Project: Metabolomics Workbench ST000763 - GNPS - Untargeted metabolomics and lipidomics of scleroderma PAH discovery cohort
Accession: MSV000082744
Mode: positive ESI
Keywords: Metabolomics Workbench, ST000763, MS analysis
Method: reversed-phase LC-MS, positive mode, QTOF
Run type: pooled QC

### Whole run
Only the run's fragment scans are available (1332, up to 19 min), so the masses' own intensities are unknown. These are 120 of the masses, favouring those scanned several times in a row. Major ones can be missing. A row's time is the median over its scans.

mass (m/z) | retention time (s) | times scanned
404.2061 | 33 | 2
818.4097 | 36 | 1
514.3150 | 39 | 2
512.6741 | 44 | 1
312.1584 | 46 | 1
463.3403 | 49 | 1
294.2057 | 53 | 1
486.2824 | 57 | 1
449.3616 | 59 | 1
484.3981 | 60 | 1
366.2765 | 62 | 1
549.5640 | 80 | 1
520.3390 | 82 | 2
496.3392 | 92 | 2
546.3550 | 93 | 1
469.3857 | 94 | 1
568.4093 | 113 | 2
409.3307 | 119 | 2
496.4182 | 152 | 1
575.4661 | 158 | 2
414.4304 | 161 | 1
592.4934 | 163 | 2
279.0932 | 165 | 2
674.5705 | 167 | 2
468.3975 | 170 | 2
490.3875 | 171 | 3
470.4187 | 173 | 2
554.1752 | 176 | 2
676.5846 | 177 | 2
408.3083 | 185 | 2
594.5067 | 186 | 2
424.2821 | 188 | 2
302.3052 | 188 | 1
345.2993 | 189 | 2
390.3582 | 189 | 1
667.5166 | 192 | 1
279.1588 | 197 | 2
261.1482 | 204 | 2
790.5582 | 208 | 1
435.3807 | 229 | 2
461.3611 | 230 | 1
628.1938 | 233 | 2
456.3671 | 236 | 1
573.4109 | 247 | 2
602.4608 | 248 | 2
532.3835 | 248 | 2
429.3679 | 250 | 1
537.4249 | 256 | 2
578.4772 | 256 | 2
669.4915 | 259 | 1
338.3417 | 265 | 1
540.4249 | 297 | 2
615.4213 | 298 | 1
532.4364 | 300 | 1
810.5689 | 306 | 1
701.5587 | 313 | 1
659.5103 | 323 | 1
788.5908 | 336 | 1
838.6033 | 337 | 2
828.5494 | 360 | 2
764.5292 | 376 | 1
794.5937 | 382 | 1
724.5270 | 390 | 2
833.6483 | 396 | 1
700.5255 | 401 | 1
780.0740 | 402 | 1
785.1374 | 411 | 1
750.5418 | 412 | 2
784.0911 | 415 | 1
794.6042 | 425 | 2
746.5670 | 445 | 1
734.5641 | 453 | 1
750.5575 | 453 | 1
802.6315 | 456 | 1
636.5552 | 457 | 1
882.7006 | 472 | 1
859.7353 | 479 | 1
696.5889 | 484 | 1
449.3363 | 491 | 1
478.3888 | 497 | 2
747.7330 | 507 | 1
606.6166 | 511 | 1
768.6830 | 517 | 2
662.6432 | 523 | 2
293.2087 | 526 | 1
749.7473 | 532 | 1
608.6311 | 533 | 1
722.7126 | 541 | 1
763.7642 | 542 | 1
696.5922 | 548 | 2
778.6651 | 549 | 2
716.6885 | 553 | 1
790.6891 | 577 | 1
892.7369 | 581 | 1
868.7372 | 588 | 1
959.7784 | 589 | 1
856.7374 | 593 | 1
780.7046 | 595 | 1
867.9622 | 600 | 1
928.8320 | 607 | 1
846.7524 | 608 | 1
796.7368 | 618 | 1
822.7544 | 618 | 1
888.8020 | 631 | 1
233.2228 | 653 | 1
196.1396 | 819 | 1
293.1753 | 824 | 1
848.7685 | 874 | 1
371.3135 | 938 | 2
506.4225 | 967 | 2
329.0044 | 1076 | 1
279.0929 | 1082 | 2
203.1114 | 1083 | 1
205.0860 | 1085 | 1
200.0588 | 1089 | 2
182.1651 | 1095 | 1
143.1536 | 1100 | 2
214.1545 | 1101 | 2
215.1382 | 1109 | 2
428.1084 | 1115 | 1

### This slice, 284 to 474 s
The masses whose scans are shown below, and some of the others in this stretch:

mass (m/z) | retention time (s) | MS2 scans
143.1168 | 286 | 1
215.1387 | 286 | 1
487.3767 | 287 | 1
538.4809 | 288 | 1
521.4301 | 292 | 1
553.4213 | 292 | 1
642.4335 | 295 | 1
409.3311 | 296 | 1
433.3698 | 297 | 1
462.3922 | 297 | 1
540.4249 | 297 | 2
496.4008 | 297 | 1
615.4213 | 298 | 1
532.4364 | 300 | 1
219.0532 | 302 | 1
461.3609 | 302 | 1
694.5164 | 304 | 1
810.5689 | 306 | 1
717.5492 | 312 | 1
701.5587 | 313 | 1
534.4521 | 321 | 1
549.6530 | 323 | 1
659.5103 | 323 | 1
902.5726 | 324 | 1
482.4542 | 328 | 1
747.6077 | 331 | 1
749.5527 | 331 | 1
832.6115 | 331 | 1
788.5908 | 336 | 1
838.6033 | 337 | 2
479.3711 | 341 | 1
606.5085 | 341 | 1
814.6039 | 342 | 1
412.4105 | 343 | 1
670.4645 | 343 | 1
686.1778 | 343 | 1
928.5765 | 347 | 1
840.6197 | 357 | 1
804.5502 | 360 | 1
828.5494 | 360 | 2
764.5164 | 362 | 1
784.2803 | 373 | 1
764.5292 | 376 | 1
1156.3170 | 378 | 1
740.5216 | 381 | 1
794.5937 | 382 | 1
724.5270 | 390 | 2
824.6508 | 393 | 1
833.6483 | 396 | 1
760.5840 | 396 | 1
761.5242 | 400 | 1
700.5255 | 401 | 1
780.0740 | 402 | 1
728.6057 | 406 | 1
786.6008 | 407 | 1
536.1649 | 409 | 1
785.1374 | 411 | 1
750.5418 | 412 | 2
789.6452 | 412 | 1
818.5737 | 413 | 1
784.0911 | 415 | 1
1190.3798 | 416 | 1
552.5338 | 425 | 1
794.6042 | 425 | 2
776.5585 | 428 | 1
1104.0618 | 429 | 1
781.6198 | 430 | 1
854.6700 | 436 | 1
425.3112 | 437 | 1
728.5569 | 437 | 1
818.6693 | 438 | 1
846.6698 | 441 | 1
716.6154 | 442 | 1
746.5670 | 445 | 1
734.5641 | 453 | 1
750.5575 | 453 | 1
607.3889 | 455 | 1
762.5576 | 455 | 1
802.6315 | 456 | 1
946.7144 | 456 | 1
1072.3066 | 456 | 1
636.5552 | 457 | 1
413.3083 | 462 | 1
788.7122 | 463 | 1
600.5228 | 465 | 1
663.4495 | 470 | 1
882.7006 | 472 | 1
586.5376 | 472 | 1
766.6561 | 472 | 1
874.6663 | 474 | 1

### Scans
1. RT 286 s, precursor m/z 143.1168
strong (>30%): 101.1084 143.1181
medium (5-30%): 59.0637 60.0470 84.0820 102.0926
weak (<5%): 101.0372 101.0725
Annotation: Best ion formula, uncertain: C7H15N2O+. This spectrum alone may not be enough to confirm it.

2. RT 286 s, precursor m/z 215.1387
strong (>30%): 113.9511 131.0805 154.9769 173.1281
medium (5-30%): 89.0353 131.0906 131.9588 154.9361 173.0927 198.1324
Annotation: Best ion formula, uncertain: C10H19N2O3+. Another ion of the same compound would help confirm this.

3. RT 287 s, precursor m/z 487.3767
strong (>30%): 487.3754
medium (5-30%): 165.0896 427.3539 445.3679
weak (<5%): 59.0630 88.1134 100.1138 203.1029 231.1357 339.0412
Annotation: Precursor loses C2H2O to 445.3679. No formula scored well. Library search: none.

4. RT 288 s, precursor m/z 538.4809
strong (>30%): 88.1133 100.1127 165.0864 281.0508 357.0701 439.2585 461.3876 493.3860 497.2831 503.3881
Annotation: Small ions: 100.1127 C6H14N+. No formula scored well. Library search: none.

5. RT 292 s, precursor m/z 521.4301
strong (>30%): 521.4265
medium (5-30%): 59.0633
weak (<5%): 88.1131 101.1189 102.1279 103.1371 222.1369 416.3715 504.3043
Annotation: Small ions: 102.1279 C6H16N+, 88.1131 C5H14N+. No formula scored well. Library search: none.

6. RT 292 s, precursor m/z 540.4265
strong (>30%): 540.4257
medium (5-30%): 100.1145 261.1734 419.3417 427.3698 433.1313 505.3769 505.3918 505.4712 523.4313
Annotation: Precursor loses H2O + NH3 to 505.3918. No formula scored well. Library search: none.

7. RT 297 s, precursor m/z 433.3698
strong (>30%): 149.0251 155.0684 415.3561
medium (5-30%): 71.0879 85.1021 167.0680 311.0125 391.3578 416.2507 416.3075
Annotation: Small ions: 85.1021 C6H13+. No formula scored well. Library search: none.

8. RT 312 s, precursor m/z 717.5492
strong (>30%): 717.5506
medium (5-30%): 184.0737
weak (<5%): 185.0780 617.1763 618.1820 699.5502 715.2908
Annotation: A weak lead: SM 34:2;O3, C39H77N2O7P, [M+H]+. Confidence 0.51.
Peaks:
184.0737 C5H15NO4P+
717.5506 precursor

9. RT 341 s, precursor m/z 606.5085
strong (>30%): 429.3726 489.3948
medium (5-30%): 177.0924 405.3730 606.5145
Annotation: Tentative formulas, best first: C37H68NO5+, score 0.87. If right, neutral C37H64O5, [M+NH4]+. If C37H68NO5+: fragment formulas: 489.3948 C31H53O4+, 429.3726 C29H49O2+, 405.3730 C27H49O2+, 177.0924 C11H13O2+. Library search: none.

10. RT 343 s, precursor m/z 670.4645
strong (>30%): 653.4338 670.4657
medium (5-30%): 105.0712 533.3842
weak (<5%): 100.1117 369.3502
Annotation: Best ion formula, uncertain: C40H64NO7+.

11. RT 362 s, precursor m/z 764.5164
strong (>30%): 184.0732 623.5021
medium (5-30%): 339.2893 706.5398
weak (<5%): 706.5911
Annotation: Ion formula C43H75NO8P+; adduct and structure open.

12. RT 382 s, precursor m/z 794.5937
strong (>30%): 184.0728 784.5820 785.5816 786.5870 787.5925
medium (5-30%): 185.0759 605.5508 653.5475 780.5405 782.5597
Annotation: Best ion formula, uncertain: C46H83NO7P+. The selected precursor is its M+2 isotope peak.

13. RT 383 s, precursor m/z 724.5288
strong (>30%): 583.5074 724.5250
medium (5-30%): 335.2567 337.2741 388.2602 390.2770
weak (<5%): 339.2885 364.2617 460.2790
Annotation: A weak lead: PE O-36:5, C41H74NO7P, [M+H]+. Confidence 0.61.
Peaks:
337.2741 C21H37O3+
339.2885 C21H39O3+
364.2617 C18H39NO4P+
388.2602 C20H39NO4P+
390.2770 C20H41NO4P+
583.5074 C39H67O3+ (C2H8NO4P lost)
724.5250 precursor

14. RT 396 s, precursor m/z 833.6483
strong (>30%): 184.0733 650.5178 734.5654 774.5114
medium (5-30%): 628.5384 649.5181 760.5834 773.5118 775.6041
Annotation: Likely the lipid SM 44:6;O2 (C49H89N2O6P, [M+H]+). A better scan would help confirm this. Confidence 0.70.
Peaks:
184.0733 C5H15NO4P+
650.5178 C38H71N2O4P+•
734.5654 C47H77NO3P+
775.6041 C47H84O6P+ (C2H6N2 lost)

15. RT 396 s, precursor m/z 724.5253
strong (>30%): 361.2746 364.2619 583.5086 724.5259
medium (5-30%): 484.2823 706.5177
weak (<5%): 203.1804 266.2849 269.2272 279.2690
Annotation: A weak lead: PE O-36:5, C41H74NO7P, [M+H]+. Confidence 0.59.
Peaks:
203.1804 C15H23+
266.2849 C18H36N+
269.2272 C20H29+
279.2690 C19H35O+
361.2746 C23H37O3+
364.2619 C18H39NO4P+
484.2823 C25H43NO6P+
583.5086 C39H67O3+ (C2H8NO4P lost)
706.5177 C41H73NO6P+ (H2O lost)
724.5259 precursor

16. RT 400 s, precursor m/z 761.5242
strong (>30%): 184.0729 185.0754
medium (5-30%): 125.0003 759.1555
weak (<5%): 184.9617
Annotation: Likely the lipid SM 38:8;O3 (C43H73N2O7P, [M+H]+). Confidence 0.75.
Peaks:
125.0003 C2H6O4P+
184.0729 C5H15NO4P+

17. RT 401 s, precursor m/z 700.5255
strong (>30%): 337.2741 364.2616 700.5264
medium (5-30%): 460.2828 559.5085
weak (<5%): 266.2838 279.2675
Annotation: A weak lead: PE O-34:3, C39H74NO7P, [M+H]+. Confidence 0.58.
Peaks:
266.2838 C18H36N+
279.2675 C19H35O+
337.2741 C21H37O3+
364.2616 C18H39NO4P+
460.2828 C23H43NO6P+
559.5085 C37H67O3+ (C2H8NO4P lost)
700.5264 precursor

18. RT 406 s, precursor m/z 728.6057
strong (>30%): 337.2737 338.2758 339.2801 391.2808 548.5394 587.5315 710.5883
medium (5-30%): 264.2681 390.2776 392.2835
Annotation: Best ion formula, uncertain: C42H82NO8+.

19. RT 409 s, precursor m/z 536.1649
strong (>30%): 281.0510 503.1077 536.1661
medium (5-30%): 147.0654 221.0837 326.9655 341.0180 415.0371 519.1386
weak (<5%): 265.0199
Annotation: Likely siloxane background ion. Confidence 0.95.

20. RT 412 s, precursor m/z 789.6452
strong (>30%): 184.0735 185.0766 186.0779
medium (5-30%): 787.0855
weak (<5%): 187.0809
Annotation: Best ion formula, uncertain: C44H90N2O7P+. A better scan would help confirm this. Confidence 0.73.
Peaks:
184.0735 C5H15NO4P+

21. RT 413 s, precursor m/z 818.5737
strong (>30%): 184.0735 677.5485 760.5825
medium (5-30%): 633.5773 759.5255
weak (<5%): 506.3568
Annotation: Best ion formula, uncertain: C47H81NO8P+.

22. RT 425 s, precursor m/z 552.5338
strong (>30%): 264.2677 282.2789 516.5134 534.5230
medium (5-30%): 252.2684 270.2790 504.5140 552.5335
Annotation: The fragments point to ceramide: Cer 18:1;O2/17:0, C35H69NO3, [M+H]+.
Peaks:
252.2684 C17H34N+
264.2677 C18H34N+
270.2790 C17H36NO+
282.2789 C18H36NO+
504.5140 C34H66NO+ (CH4O2 lost)
516.5134 C35H66NO+ (2 H2O lost)
534.5230 C35H68NO2+ (H2O lost)
552.5335 precursor

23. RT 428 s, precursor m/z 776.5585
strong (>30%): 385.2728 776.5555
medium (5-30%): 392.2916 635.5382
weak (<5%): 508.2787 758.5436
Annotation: A weak lead: PE O-40:7, C45H78NO7P, [M+H]+. Confidence 0.51.
Peaks:
392.2916 C20H43NO4P+
776.5555 precursor

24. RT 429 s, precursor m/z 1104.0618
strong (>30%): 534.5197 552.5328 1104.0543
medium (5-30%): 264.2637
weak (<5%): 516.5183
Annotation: Comes out with scan 22, and the two masses fit one molecule, C35H69NO3, as [M+H]+ there and [2M+H]+ here. That would make the ion C70H139N2O6+.

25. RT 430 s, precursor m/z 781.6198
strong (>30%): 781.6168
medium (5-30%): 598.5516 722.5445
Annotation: C43H87N2NaO6P+; most likely C43H87N2O6P as [M+Na]+. No structure assigned. Confidence 0.96. Class: Sphingolipids.
Peaks:
722.5445 C40H78NNaO6P+ (C3H9N lost)
781.6168 precursor

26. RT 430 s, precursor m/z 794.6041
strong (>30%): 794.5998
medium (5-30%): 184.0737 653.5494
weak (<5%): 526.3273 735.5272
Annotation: Lipid: PC O-38:5 (C46H84NO7P, [M+H]+).
Peaks:
184.0737 C5H15NO4P+
526.3273 C28H49NO6P+
794.5998 precursor

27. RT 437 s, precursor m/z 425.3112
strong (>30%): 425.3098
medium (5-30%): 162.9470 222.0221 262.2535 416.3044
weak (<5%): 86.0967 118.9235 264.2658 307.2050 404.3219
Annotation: Small ions: 86.0967 C5H12N+. Possible markers: 86.0967 (leucine or isoleucine immonium). No formula scored well. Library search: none.

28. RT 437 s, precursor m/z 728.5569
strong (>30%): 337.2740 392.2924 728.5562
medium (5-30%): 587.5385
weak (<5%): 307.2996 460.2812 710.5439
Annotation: A weak lead: PE O-36:3, C41H78NO7P, [M+H]+. Confidence 0.52.
Peaks:
307.2996 C21H39O+
337.2740 C21H37O3+
392.2924 C20H43NO4P+
460.2812 C23H43NO6P+
587.5385 C39H71O3+ (C2H8NO4P lost)
728.5562 precursor

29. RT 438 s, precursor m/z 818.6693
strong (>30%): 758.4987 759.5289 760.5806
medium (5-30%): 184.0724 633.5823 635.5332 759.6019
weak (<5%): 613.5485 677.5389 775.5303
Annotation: Ion formula C46H92NO10+; adduct and structure open.

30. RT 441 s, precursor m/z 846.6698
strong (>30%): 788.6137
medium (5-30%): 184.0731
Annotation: Best ion formula, uncertain: C46H93N3O8P+. Another ion of the same compound would help confirm this. Confidence 0.54.
Peaks:
788.6137 C44H87NO8P+ (C2H6N2 lost)

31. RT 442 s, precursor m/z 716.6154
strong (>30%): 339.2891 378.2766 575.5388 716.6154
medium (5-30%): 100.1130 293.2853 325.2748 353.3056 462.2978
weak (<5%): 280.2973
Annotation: Small ions: 100.1130 C6H14N+. Tentative formulas, best first: C45H82NO5+, score 0.42. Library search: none.

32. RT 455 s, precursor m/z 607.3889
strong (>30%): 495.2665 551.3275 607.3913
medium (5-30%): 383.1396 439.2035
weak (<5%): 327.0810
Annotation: C38H56O4P+; most likely C38H55O4P as [M+H]+. No structure assigned. Confidence 0.87.
Ranked candidates for C38H55O4P [M+H]+:
CC(C)(C)c1ccc(OP(=O)(Oc2ccc(C(C)(C)C)cc2C(C)(C)C)Oc2ccc(C(C)(C)C)cc2C(C)(C)C)cc1 (in silico), p=16%
(2-tert-butylphenyl) bis(2,4-ditert-butylphenyl) phosphate, CC(C)(C)c1ccc(OP(=O)(Oc2ccccc2C(C)(C)C)Oc2ccc(C(C)(C)C)cc2C(C)(C)C)c(C(C)(C)C)c1, p=4%
not listed, p=80%
Peaks:
383.1396 C22H24O4P+
439.2035 C26H32O4P+ (C12H24 lost)
495.2665 C30H40O4P+ (C8H16 lost)
551.3275 C34H48O4P+ (C4H8 lost)
607.3913 precursor

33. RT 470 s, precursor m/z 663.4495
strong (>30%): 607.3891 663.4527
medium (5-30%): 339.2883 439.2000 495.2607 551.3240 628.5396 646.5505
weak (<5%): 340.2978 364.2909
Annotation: Ion formula C42H64O4P+; adduct and structure open. A better scan would help confirm this.

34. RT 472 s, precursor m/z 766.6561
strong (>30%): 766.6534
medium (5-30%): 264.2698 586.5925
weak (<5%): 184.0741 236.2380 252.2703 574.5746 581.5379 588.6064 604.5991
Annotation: C46H88NO7+; most likely C46H89NO8 as [M+H-H2O]+. No structure assigned. Confidence 0.95.
Peaks:
236.2380 C16H30N+
252.2703 C17H34N+
264.2698 C18H34N+
586.5925 C40H76NO+ (C6H12O6 lost)
588.6064 C40H78NO+ (C6H10O6 lost)
604.5991 C44H76+•
766.6534 precursor

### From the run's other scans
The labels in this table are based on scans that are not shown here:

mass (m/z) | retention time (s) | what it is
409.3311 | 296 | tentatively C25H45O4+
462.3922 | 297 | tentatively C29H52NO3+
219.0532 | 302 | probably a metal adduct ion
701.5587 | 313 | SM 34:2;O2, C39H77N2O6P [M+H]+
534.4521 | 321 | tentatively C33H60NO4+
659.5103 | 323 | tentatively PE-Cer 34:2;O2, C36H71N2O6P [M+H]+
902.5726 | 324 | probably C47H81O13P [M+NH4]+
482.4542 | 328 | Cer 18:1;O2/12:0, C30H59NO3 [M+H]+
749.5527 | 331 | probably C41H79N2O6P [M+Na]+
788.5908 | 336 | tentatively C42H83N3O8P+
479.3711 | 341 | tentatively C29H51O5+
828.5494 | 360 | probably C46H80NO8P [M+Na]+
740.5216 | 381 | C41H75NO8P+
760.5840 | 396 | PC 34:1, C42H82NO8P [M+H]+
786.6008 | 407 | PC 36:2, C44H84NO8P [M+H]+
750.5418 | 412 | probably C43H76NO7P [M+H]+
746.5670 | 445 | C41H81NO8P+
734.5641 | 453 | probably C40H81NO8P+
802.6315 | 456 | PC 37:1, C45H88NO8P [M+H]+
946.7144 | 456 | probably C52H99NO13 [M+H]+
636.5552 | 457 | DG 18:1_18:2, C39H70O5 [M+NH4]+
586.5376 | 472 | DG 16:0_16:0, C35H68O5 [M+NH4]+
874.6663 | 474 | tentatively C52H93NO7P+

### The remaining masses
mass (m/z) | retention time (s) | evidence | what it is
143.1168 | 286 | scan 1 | tentatively C7H15N2O+
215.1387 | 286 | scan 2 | tentatively C10H19N2O3+
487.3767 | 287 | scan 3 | unknown
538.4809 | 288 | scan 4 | unknown
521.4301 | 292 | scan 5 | unknown
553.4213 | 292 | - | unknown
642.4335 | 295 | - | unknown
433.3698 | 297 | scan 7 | unknown
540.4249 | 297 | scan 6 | unknown
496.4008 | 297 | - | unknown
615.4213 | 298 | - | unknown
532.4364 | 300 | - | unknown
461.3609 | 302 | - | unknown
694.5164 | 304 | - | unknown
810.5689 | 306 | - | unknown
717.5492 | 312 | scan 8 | tentatively SM 34:2;O3, C39H77N2O7P [M+H]+
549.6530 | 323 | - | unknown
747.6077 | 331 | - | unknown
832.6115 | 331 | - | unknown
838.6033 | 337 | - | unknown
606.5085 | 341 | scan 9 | unknown
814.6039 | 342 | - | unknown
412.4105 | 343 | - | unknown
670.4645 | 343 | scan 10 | tentatively C40H64NO7+
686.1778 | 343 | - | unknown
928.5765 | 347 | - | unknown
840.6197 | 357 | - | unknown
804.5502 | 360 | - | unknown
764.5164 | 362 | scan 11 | probably C43H75NO8P+
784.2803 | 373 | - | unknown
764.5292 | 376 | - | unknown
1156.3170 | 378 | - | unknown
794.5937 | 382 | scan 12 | perhaps an isotope peak of C46H83NO7P+
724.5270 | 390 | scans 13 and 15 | tentatively PE O-36:5, C41H74NO7P [M+H]+
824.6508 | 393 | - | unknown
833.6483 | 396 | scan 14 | likely SM 44:6;O2, C49H89N2O6P [M+H]+
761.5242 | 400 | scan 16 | likely SM 38:8;O3, C43H73N2O7P [M+H]+
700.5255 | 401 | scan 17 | tentatively PE O-34:3, C39H74NO7P [M+H]+
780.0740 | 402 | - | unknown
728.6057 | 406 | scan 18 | tentatively C42H82NO8+
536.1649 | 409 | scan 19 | probably a siloxane background ion
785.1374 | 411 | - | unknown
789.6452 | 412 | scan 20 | tentatively C44H90N2O7P+
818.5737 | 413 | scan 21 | tentatively C47H81NO8P+
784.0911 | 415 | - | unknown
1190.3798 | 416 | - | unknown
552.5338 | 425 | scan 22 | Cer 18:1;O2/17:0, C35H69NO3 [M+H]+
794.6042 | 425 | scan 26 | PC O-38:5, C46H84NO7P [M+H]+
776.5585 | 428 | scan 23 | tentatively PE O-40:7, C45H78NO7P [M+H]+
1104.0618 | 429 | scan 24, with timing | probably [2M+H]+ of the molecule that gives 552.5338 (Cer 18:1;O2/17:0)
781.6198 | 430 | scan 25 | probably C43H87N2O6P [M+Na]+
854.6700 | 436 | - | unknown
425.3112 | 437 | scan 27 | unknown
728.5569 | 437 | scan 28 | tentatively PE O-36:3, C41H78NO7P [M+H]+
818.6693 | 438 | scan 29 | probably C46H92NO10+
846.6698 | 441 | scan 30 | tentatively C46H93N3O8P+
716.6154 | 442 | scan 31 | unknown
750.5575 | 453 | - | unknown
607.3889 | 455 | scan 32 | probably C38H55O4P [M+H]+
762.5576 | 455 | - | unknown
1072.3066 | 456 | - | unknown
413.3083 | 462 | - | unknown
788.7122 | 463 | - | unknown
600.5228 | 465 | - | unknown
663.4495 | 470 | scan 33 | probably C42H64O4P+
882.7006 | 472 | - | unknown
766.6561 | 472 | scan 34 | probably C46H89NO8 [M+H-H2O]+

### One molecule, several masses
- At 425 s, 2 masses probably come from one molecule, Cer 18:1;O2/17:0 (C35H69NO3): 552.5338 [M+H]+ and 1104.0618 [2M+H]+.